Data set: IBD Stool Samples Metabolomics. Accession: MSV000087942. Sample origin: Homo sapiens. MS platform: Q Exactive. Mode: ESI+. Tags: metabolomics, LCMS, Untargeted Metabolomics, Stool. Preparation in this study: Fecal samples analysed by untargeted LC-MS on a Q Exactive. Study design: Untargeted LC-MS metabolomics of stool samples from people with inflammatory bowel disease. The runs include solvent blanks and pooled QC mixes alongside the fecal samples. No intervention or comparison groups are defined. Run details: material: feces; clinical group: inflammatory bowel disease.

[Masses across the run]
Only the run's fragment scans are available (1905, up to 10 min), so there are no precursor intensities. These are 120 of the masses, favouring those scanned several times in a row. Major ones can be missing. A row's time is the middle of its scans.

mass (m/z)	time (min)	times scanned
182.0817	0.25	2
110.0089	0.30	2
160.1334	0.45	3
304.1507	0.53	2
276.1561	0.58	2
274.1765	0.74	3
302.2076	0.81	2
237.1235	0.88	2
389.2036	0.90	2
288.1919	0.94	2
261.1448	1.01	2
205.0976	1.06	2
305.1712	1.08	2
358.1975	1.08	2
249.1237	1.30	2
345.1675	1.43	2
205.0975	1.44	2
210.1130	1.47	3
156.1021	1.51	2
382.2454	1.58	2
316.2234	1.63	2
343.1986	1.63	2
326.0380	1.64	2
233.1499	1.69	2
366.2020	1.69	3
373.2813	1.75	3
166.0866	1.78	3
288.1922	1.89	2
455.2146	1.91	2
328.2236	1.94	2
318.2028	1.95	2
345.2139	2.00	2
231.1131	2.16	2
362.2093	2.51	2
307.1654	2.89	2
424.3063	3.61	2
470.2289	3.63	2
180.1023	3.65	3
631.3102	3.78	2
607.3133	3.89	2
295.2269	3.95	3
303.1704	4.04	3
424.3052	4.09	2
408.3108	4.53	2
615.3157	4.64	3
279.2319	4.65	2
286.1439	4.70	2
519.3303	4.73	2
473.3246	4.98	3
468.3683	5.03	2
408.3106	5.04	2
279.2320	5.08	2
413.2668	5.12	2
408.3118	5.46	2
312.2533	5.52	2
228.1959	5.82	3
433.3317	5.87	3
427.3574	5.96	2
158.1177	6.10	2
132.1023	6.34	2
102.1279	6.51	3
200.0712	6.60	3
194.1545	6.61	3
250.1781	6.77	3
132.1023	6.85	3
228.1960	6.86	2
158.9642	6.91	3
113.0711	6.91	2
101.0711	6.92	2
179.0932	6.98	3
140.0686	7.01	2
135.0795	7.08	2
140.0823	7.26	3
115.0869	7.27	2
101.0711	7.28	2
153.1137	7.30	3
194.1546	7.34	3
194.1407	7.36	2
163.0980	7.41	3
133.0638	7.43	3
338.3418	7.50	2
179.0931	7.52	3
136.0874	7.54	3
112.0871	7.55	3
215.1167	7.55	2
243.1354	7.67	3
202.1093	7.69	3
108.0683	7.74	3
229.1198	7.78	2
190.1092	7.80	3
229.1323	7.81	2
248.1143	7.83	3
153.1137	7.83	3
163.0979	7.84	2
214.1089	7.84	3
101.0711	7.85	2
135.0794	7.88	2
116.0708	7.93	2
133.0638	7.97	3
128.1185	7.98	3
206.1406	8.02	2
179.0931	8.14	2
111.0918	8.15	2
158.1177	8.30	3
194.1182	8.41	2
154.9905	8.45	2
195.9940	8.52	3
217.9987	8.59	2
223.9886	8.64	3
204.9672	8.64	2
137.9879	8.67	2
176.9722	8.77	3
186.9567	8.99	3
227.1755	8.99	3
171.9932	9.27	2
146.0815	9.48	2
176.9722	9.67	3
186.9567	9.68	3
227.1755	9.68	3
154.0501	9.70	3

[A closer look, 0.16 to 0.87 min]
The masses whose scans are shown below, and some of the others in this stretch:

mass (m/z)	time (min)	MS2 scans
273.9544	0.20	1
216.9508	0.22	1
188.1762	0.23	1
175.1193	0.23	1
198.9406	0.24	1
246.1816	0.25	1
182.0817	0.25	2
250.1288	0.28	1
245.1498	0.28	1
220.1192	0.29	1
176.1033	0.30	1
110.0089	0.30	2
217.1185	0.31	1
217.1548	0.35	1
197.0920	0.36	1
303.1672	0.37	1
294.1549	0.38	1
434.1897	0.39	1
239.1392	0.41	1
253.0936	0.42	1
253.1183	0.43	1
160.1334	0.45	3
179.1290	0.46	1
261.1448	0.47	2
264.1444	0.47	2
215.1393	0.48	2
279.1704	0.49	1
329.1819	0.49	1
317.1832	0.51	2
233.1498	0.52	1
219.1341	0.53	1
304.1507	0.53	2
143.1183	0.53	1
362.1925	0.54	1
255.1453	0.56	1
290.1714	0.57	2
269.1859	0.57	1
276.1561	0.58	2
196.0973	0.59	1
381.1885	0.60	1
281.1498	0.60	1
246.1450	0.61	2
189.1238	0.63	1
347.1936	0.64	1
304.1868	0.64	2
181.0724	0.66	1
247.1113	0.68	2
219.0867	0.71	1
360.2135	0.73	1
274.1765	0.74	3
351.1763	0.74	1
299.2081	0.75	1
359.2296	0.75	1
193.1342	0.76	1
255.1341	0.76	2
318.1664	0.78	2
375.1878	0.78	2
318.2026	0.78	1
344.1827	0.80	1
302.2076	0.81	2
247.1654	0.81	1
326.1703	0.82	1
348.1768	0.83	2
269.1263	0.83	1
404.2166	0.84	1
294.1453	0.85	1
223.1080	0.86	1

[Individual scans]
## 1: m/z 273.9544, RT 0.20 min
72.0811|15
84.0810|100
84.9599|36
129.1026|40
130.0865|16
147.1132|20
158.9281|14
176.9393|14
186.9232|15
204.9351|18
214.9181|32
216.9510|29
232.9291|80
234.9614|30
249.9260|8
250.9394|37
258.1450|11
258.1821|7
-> Reads as inorganic or metal-containing ion. A better scan would help confirm this.

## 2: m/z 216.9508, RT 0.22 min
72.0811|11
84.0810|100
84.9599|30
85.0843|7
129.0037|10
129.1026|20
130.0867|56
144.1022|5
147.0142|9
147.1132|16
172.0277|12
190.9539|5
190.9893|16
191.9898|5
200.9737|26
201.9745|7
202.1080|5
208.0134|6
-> No confident match or formula.

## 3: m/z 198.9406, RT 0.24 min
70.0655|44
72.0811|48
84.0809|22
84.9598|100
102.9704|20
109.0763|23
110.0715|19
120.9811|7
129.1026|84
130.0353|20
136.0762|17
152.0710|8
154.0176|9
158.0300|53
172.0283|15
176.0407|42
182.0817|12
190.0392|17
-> No confident match or formula.

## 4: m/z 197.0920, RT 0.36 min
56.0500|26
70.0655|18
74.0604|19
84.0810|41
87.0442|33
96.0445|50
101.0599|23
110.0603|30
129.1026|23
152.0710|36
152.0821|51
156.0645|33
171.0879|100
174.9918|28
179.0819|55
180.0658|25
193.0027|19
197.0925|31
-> The ion is C9H13N2O3+. A better scan would help confirm this.
Annotated peaks: 197.0925 C9H13N2O3+ (precursor); 180.0658 C9H10NO3+ loss of NH3; 179.0819 C9H11N2O2+ loss of H2O; 152.0710 C8H10NO2+ loss of CH3NO; 110.0603 C6H8NO+ loss of C3H5NO2; 101.0599 C5H9O2+ loss of C4H4N2O; 96.0445 C5H6NO+; 87.0442 C4H7O2+; 84.0810 C5H10N+; 74.0604 C3H8NO+; 70.0655 C4H8N+; 56.0500 C3H6N+

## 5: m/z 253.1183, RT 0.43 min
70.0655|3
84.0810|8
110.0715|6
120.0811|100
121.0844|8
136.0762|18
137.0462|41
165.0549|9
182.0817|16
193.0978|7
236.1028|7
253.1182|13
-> Tentatively H-Phe-Ser-OH, NC(Cc1ccccc1)C(=O)NC(CO)C(=O)O or a related isomer (C12H16N2O4, [M+H]+). Likely class: Carboxylic acids and derivatives.
Possible structures for C12H16N2O4 [M+H]+ (probability): H-Phe-Ser-OH, NC(Cc1ccccc1)C(=O)NC(CO)C(=O)O 40%; CC(N)C(=O)NC(Cc1ccc(O)cc1)C(=O)O 7%; not listed 53%
Annotated peaks: 253.1182 C12H17N2O4+ (precursor); 193.0978 C10H13N2O2+ loss of C2H4O2; 182.0817 C9H12NO3+ loss of C3H5NO; 165.0549 C9H9O3+ loss of C3H8N2O; 136.0762 C8H10NO+; 120.0811 C8H10N+; 84.0810 C5H10N+

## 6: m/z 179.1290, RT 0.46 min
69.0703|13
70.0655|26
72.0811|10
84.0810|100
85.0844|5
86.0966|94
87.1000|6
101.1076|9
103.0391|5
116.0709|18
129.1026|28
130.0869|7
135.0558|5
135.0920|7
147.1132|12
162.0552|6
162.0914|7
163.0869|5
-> Best ion formula, uncertain: C9H15N4+. The call may need more than this one scan.
Annotated peaks: 135.0920 C8H11N2+ loss of CH4N2; 101.1076 C5H13N2+ loss of C4H2N2; 86.0966 C5H12N+ loss of C4H3N3; 84.0810 C5H10N+ loss of C4H5N3; 72.0811 C4H10N+; 70.0655 C4H8N+; 69.0703 C5H9+

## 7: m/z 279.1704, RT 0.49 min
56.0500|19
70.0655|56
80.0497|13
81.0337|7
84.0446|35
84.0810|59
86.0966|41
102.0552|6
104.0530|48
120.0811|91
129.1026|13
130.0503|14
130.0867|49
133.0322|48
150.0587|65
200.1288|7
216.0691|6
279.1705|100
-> Best ion formula, uncertain: C15H23N2O3+.
Annotated peaks: 279.1705 C15H23N2O3+ (precursor); 200.1288 C10H18NO3+ loss of C5H5N; 130.0867 C6H12NO2+; 130.0503 C5H8NO3+; 129.1026 C6H13N2O+; 120.0811 C8H10N+; 102.0552 C4H8NO2+; 86.0966 C5H12N+; 84.0810 C5H10N+; 84.0446 C4H6NO+; 81.0337 C5H5O+; 80.0497 C5H6N+; 70.0655 C4H8N+; 56.0500 C3H6N+

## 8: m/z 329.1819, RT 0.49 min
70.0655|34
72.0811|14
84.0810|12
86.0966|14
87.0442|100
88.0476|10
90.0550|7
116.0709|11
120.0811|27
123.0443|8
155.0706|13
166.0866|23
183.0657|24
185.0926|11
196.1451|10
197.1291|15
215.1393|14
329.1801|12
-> C14H25N4O5+; most likely C14H24N4O5 as [M+H]+. No structure assigned. A better scan would help confirm this.
Possible structures for C14H24N4O5 [M+H]+ (probability): Asn-Val-Pro, CC(C)C(NC(=O)C(N)CC(N)=O)C(=O)N1CCCC1C(=O)O 39%; not listed 61%
Annotated peaks: 329.1801 C14H25N4O5+ (precursor); 215.1393 C10H19N2O3+; 197.1291 C10H17N2O2+; 196.1451 C10H18N3O+; 185.0926 C8H13N2O3+; 183.0657 C9H11O4+; 166.0866 C9H12NO2+; 155.0706 C8H11O3+; 123.0443 C7H7O2+; 120.0811 C8H10N+; 116.0709 C5H10NO2+; 90.0550 C3H8NO2+; 87.0442 C4H7O2+; 86.0966 C5H12N+; 84.0810 C5H10N+; 72.0811 C4H10N+; 70.0655 C4H8N+

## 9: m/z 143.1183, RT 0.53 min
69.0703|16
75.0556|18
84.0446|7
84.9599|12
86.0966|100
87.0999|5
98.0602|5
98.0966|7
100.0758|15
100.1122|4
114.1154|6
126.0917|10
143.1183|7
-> C7H15N2O+; most likely C7H14N2O as [M+H]+. No structure assigned. Likely class: Carboxylic acids and derivatives.
Annotated peaks: 143.1183 C7H15N2O+ (precursor); 126.0917 C7H12NO+ loss of NH3; 100.1122 C6H14N+ loss of HNCO; 100.0758 C5H10NO+ loss of C2H5N; 98.0966 C6H12N+ loss of CH3NO; 98.0602 C5H8NO+ loss of C2H7N; 86.0966 C5H12N+ loss of C2H3NO; 84.0446 C4H6NO+ loss of C3H9N; 75.0556 C2H7N2O+ loss of C5H8; 69.0703 C5H9+ loss of C2H6N2O

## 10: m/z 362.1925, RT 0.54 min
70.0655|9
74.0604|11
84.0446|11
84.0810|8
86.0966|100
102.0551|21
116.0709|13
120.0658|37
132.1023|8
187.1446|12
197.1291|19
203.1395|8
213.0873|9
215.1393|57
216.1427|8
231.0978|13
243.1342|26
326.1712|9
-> C15H28N3O7+; most likely C15H27N3O7 as [M+H]+. No structure assigned. Likely class: Polypeptides.
Possible structures for C15H27N3O7 [M+H]+ (probability): Leu-Glu-Thr, CC(C)CC(N)C(=O)NC(CCC(=O)O)C(=O)NC(C(=O)O)C(C)O 9%; Ile-Glu-Thr, CCC(C)C(N)C(=O)NC(CCC(=O)O)C(=O)NC(C(=O)O)C(C)O 5%; Leu-Thr-Glu, CC(C)CC(N)C(=O)NC(C(=O)NC(CCC(=O)O)C(=O)O)C(C)O 4%; not listed 82%
Annotated peaks: 326.1712 C15H24N3O5+ loss of 2 H2O; 243.1342 C11H19N2O4+; 231.0978 C9H15N2O5+; 215.1393 C10H19N2O3+; 213.0873 C9H13N2O4+; 203.1395 C9H19N2O3+; 197.1291 C10H17N2O2+; 187.1446 C9H19N2O2+; 132.1023 C6H14NO2+; 120.0658 C4H10NO3+; 116.0709 C5H10NO2+; 102.0551 C4H8NO2+; 86.0966 C5H12N+; 84.0810 C5H10N+; 84.0446 C4H6NO+; 74.0604 C3H8NO+; 70.0655 C4H8N+

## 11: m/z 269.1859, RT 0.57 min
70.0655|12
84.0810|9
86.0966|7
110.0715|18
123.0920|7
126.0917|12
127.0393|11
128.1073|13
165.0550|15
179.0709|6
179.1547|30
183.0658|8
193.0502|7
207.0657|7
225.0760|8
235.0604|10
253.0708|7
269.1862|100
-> Fragments with one fitting formula: 128.1073 C7H14NO+, 127.0393 C6H7O3+, 126.0917 C7H12NO+, 123.0920 C7H11N2+, 86.0966 C5H12N+, 84.0810 C5H10N+, 70.0655 C4H8N+. Often a marker: 86.0966 (leucine or isoleucine immonium), 84.0810 (lysine or pipecolate immonium), 70.0655 (proline immonium); isomers are possible.

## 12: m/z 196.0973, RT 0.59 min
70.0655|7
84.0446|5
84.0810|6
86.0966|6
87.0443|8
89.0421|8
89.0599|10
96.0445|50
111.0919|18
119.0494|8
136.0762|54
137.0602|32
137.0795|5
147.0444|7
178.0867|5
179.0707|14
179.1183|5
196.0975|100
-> The ion is C10H14NO3+. A better scan would help confirm this.
Annotated peaks: 196.0975 C10H14NO3+ (precursor); 179.0707 C10H11O3+ loss of NH3; 178.0867 C10H12NO2+ loss of H2O; 147.0444 C9H7O2+; 137.0602 C8H9O2+ loss of C2H5NO; 136.0762 C8H10NO+ loss of C2H4O2; 119.0494 C8H7O+ loss of C2H7NO2; 96.0445 C5H6NO+; 89.0599 C4H9O2+; 87.0443 C4H7O2+; 84.0810 C5H10N+; 84.0446 C4H6NO+; 70.0655 C4H8N+

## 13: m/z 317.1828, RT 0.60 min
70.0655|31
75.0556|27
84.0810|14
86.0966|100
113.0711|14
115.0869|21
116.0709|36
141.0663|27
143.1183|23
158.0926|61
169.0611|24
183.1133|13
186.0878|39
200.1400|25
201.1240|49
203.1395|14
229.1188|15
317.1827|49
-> C13H25N4O5+; most likely C13H24N4O5 as [M+H]+. No structure assigned.
Annotated peaks: 317.1827 C13H25N4O5+ (precursor); 229.1188 C10H17N2O4+ loss of C3H8N2O; 203.1395 C9H19N2O3+; 201.1240 C9H17N2O3+; 200.1400 C9H18N3O2+; 186.0878 C7H12N3O3+; 183.1133 C9H15N2O2+; 169.0611 C7H9N2O3+; 158.0926 C6H12N3O2+; 143.1183 C7H15N2O+; 141.0663 C6H9N2O2+; 116.0709 C5H10NO2+; 115.0869 C5H11N2O+; 113.0711 C5H9N2O+; 86.0966 C5H12N+; 84.0810 C5H10N+; 75.0556 C2H7N2O+; 70.0655 C4H8N+

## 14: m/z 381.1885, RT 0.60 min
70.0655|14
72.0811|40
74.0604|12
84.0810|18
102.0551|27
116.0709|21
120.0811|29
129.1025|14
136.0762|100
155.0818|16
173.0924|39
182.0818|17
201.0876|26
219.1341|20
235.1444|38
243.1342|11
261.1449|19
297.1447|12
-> C15H29N2O9+; most likely C15H28N2O9 as [M+H]+. No structure assigned. A better scan would help confirm this.
Annotated peaks: 297.1447 C14H21N2O5+; 261.1449 C11H21N2O5+; 243.1342 C11H19N2O4+; 235.1444 C13H19N2O2+; 219.1341 C9H19N2O4+; 201.0876 C8H13N2O4+; 182.0818 C9H12NO3+; 173.0924 C7H13N2O3+; 155.0818 C7H11N2O2+; 136.0762 C8H10NO+; 129.1025 C6H13N2O+; 120.0811 C8H10N+; 116.0709 C5H10NO2+; 102.0551 C4H8NO2+; 84.0810 C5H10N+; 74.0604 C3H8NO+; 72.0811 C4H10N+; 70.0655 C4H8N+

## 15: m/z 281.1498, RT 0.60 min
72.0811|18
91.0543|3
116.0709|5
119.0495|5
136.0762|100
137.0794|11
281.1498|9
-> Tentatively Val-Tyr, CC(C)C(N)C(=O)NC(Cc1ccc(O)cc1)C(=O)O or a related isomer (C14H20N2O4, [M+H]+). Likely class: Carboxylic acids and derivatives.
Possible structures for C14H20N2O4 [M+H]+ (probability): Val-Tyr, CC(C)C(N)C(=O)NC(Cc1ccc(O)cc1)C(=O)O 22%; Tyrosyl-Valine, CC(C)C(NC(=O)C(N)Cc1ccc(O)cc1)C(=O)O 5%; not listed 73%
Annotated peaks: 281.1498 C14H21N2O4+ (precursor); 136.0762 C8H10NO+; 119.0495 C8H7O+; 116.0709 C5H10NO2+; 72.0811 C4H10N+

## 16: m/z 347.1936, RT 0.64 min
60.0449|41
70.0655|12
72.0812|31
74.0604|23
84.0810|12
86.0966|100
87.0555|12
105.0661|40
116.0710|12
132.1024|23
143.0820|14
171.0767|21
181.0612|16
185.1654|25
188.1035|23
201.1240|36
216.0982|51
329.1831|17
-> Tentatively Ser-Gln-Ile, CCC(C)C(NC(=O)C(CCC(N)=O)NC(=O)C(N)CO)C(=O)O or a related isomer (C14H26N4O6, [M+H]+). Likely class: Carboxylic acids and derivatives.
Possible structures for C14H26N4O6 [M+H]+ (probability): Ser-Gln-Ile, CCC(C)C(NC(=O)C(CCC(N)=O)NC(=O)C(N)CO)C(=O)O 12%; Gln-Ser-Ile, CCC(C)C(NC(=O)C(CO)NC(=O)C(N)CCC(N)=O)C(=O)O 5%; Ser-Gln-Leu, CC(C)CC(NC(=O)C(CCC(N)=O)NC(=O)C(N)CO)C(=O)O 4%; Gln-Ser-Leu, CC(C)CC(NC(=O)C(CO)NC(=O)C(N)CCC(N)=O)C(=O)O 3%; not listed 76%
Annotated peaks: 329.1831 C14H25N4O5+ loss of H2O; 216.0982 C8H14N3O4+; 201.1240 C9H17N2O3+; 188.1035 C7H14N3O3+; 185.1654 C10H21N2O+; 181.0612 C8H9N2O3+; 171.0767 C7H11N2O3+; 143.0820 C6H11N2O2+; 132.1024 C6H14NO2+; 116.0710 C5H10NO2+; 105.0661 C3H9N2O2+; 87.0555 C3H7N2O+; 86.0966 C5H12N+; 84.0810 C5H10N+; 74.0604 C3H8NO+; 72.0812 C4H10N+; 70.0655 C4H8N+; 60.0449 C2H6NO+

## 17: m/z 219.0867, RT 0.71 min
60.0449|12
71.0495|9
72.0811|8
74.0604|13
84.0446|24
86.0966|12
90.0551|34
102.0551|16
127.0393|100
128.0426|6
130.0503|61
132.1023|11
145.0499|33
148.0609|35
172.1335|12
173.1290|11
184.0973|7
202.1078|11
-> Fragments with one fitting formula: 148.0609 C5H10NO4+, 145.0499 C6H9O4+, 127.0393 C6H7O3+, 102.0551 C4H8NO2+, 90.0551 C3H8NO2+, 84.0446 C4H6NO+, 74.0604 C3H8NO+, 72.0811 C4H10N+, 71.0495 C4H7O+, 60.0449 C2H6NO+. Often a marker: 84.0446 (glutamate or glutamine fragment); isomers are possible.

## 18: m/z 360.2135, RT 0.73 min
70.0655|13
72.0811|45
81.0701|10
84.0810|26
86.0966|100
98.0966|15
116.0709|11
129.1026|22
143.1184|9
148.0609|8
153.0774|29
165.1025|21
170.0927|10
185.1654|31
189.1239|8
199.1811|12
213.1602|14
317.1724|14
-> C16H30N3O6+; most likely C16H29N3O6 as [M+H]+. No structure assigned. A better scan would help confirm this.
Possible structures for C16H29N3O6 [M+H]+ (probability): Val-Ile-Glu, CCC(C)C(NC(=O)C(N)C(C)C)C(=O)NC(CCC(=O)O)C(=O)O 5%; Leu-Val-Glu, CC(C)CC(N)C(=O)NC(C(=O)NC(CCC(=O)O)C(=O)O)C(C)C 4%; Ile-Val-Glu, CCC(C)C(N)C(=O)NC(C(=O)NC(CCC(=O)O)C(=O)O)C(C)C 3%; not listed 88%
Annotated peaks: 317.1724 C14H25N2O6+ loss of C2H5N; 213.1602 C11H21N2O2+; 199.1811 C11H23N2O+; 189.1239 C8H17N2O3+; 185.1654 C10H21N2O+; 170.0927 C7H12N3O2+; 165.1025 C9H13N2O+; 148.0609 C5H10NO4+; 143.1184 C7H15N2O+; 129.1026 C6H13N2O+; 116.0709 C5H10NO2+; 98.0966 C6H12N+; 86.0966 C5H12N+; 84.0810 C5H10N+; 81.0701 C6H9+; 72.0811 C4H10N+; 70.0655 C4H8N+

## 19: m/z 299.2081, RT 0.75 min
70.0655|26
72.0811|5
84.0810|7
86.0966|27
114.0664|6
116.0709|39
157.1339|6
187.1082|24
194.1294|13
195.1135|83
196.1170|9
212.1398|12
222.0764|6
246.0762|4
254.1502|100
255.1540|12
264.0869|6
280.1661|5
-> Best ion formula, uncertain: C14H27N4O3+.
Annotated peaks: 254.1502 C12H20N3O3+ loss of C2H7N; 212.1398 C10H18N3O2+ loss of C4H9NO; 195.1135 C10H15N2O2+; 194.1294 C10H16N3O+; 187.1082 C8H15N2O3+; 157.1339 C8H17N2O+; 116.0709 C5H10NO2+; 114.0664 C4H8N3O+; 86.0966 C5H12N+; 84.0810 C5H10N+; 72.0811 C4H10N+; 70.0655 C4H8N+

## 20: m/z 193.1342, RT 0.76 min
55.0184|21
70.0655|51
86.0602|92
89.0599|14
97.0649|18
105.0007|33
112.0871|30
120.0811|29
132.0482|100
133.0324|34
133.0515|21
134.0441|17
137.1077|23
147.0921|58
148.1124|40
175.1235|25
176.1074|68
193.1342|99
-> Best ion formula, uncertain: C11H17N2O+. May be an in-source fragment.
Annotated peaks: 193.1342 C11H17N2O+ (precursor); 176.1074 C11H14NO+ loss of NH3; 175.1235 C11H15N2+ loss of H2O; 148.1124 C10H14N+ loss of CH3NO; 147.0921 C9H11N2+ loss of C2H6O; 137.1077 C8H13N2+ loss of C3H4O; 120.0811 C8H10N+ loss of C3H7NO; 97.0649 C6H9O+ loss of C5H8N2; 86.0602 C4H8NO+; 70.0655 C4H8N+; 55.0184 C3H3O+

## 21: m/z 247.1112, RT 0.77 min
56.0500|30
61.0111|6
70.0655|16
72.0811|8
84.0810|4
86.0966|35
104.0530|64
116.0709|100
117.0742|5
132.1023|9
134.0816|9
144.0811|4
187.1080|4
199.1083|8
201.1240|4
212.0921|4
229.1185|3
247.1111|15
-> [M+H]+ of C10H18N2O3S; probably Methionylproline, CSCCC(N)C(=O)N1CCCC1C(=O)O or a near isomer. Likely class: Carboxylic acids and derivatives.
Annotated peaks: 247.1111 C10H19N2O3S+ (precursor); 199.1083 C9H15N2O3+ loss of CH4S; 144.0811 C10H10N+; 134.0816 C5H12NO3+; 132.1023 C6H14NO2+; 116.0709 C5H10NO2+; 104.0530 C4H10NS+; 86.0966 C5H12N+; 72.0811 C4H10N+; 70.0655 C4H8N+; 61.0111 C2H5S+; 56.0500 C3H6N+

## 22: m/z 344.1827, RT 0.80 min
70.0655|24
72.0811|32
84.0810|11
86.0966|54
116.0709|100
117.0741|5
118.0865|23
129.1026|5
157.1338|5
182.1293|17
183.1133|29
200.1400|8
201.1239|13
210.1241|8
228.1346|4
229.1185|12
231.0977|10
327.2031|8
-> Tentatively Leu-Asp-Pro, CC(C)CC(N)C(=O)NC(CC(=O)O)C(=O)N1CCCC1C(=O)O or a related isomer (C15H25N3O6, [M+H]+).
Possible structures for C15H25N3O6 [M+H]+ (probability): Leu-Asp-Pro, CC(C)CC(N)C(=O)NC(CC(=O)O)C(=O)N1CCCC1C(=O)O 17%; Ile-Asp-Pro, CCC(C)C(N)C(=O)NC(CC(=O)O)C(=O)N1CCCC1C(=O)O 6%; not listed 77%
Annotated peaks: 231.0977 C9H15N2O5+; 229.1185 C10H17N2O4+; 228.1346 C10H18N3O3+; 210.1241 C10H16N3O2+; 201.1239 C9H17N2O3+; 200.1400 C9H18N3O2+; 183.1133 C9H15N2O2+; 182.1293 C9H16N3O+; 157.1338 C8H17N2O+; 129.1026 C6H13N2O+; 118.0865 C5H12NO2+; 116.0709 C5H10NO2+; 86.0966 C5H12N+; 84.0810 C5H10N+; 72.0811 C4H10N+; 70.0655 C4H8N+

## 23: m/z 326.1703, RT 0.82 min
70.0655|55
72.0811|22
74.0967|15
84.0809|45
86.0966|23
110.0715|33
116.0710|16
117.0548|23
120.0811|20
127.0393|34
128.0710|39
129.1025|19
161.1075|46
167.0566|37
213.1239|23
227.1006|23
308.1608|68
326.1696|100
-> C13H25N3NaO5+; most likely C13H25N3O5 as [M+Na]+. No structure assigned. This ion alone may not settle the call.
Annotated peaks: 326.1696 C13H25N3NaO5+ (precursor); 227.1006 C8H16N2NaO4+ loss of C5H9NO; 213.1239 C10H17N2O3+; 161.1075 C10H13N2+; 129.1025 C6H13N2O+; 128.0710 C6H10NO2+; 127.0393 C6H7O3+; 120.0811 C8H10N+; 117.0548 C5H9O3+; 116.0710 C5H10NO2+; 110.0715 C5H8N3+; 86.0966 C5H12N+; 84.0809 C5H10N+; 74.0967 C4H12N+; 72.0811 C4H10N+; 70.0655 C4H8N+

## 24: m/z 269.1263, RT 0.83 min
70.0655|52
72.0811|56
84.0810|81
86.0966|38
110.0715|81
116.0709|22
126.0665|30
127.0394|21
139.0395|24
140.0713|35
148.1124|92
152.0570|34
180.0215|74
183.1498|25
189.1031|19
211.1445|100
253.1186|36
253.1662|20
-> Best ion formula, uncertain: C11H22KN2O3+. This ion alone may not settle the call.
Annotated peaks: 211.1445 C11H19N2O2+; 183.1498 C10H19N2O+ loss of CH3KO2; 148.1124 C10H14N+; 140.0713 C7H10NO2+; 139.0395 C7H7O3+; 127.0394 C6H7O3+; 116.0709 C5H10NO2+; 86.0966 C5H12N+; 84.0810 C5H10N+; 72.0811 C4H10N+; 70.0655 C4H8N+

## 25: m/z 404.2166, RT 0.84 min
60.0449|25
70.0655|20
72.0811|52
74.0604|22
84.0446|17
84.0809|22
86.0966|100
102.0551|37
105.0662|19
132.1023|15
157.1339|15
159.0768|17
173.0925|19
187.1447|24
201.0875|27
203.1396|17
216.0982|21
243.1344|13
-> Fragments with one fitting formula: 173.0925 C7H13N2O3+, 159.0768 C6H11N2O3+, 157.1339 C8H17N2O+, 132.1023 C6H14NO2+, 105.0662 C3H9N2O2+, 102.0551 C4H8NO2+, 86.0966 C5H12N+, 84.0809 C5H10N+, 84.0446 C4H6NO+, 74.0604 C3H8NO+, 72.0811 C4H10N+, 70.0655 C4H8N+, 60.0449 C2H6NO+. Often a marker: 86.0966 (leucine or isoleucine immonium), 84.0809 (lysine or pipecolate immonium), 84.0446 (glutamate or glutamine fragment); isomers are possible.

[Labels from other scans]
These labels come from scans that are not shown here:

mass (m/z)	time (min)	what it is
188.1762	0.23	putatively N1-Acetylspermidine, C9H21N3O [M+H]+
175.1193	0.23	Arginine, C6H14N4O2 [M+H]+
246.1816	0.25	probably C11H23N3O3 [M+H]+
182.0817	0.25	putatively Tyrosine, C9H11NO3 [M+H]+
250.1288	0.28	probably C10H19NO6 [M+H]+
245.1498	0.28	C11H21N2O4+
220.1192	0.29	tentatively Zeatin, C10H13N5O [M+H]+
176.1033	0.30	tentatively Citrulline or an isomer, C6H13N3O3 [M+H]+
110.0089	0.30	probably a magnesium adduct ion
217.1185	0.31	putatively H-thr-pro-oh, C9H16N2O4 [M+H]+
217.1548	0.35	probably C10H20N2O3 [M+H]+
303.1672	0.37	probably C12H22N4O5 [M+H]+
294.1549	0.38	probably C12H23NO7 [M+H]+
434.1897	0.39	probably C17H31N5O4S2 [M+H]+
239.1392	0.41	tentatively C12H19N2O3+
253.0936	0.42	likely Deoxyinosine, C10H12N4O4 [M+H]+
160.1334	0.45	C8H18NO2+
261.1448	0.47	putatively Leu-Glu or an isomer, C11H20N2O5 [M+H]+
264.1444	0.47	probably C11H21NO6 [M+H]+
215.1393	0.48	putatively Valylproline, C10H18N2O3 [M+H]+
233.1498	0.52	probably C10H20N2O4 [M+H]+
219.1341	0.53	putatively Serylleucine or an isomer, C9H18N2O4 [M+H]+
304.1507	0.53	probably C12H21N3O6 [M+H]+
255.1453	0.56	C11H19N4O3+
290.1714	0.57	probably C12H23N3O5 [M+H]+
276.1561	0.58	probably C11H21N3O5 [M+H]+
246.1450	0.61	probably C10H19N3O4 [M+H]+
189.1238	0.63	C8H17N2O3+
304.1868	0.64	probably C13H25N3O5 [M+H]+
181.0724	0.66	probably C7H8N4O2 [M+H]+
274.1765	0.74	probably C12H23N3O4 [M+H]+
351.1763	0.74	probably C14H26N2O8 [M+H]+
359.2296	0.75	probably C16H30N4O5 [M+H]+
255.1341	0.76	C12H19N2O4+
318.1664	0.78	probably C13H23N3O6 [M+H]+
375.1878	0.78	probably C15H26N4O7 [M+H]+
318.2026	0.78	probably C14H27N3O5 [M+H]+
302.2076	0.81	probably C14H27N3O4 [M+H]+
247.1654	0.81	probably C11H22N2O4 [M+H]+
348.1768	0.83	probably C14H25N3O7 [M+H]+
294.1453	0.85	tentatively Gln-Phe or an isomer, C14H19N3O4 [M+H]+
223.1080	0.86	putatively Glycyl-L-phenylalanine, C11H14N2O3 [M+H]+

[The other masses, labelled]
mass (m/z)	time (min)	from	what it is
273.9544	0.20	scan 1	probably an inorganic or metal-containing ion
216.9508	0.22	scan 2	unknown
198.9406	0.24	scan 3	unknown
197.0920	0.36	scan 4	probably C9H13N2O3+
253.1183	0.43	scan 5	tentatively H-Phe-Ser-OH or an isomer, C12H16N2O4 [M+H]+
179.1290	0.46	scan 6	tentatively C9H15N4+
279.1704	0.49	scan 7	tentatively C15H23N2O3+
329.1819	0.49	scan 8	probably C14H24N4O5 [M+H]+
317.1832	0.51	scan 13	probably C13H24N4O5 [M+H]+
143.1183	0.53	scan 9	probably C7H14N2O [M+H]+
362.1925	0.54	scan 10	probably C15H27N3O7 [M+H]+
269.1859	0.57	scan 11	unknown
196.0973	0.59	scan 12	probably C10H14NO3+
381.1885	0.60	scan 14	probably C15H28N2O9 [M+H]+
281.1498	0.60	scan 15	tentatively Val-Tyr or an isomer, C14H20N2O4 [M+H]+
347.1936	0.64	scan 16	tentatively Ser-Gln-Ile or an isomer, C14H26N4O6 [M+H]+
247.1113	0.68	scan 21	likely Methionylproline or an isomer, C10H18N2O3S [M+H]+
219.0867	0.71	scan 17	unknown
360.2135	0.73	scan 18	probably C16H29N3O6 [M+H]+
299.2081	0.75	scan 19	tentatively C14H27N4O3+
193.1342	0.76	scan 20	tentatively C11H17N2O+
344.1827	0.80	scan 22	tentatively Leu-Asp-Pro or an isomer, C15H25N3O6 [M+H]+
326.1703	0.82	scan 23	probably C13H25N3O5 [M+Na]+
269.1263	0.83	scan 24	tentatively C11H22KN2O3+
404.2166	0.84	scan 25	unknown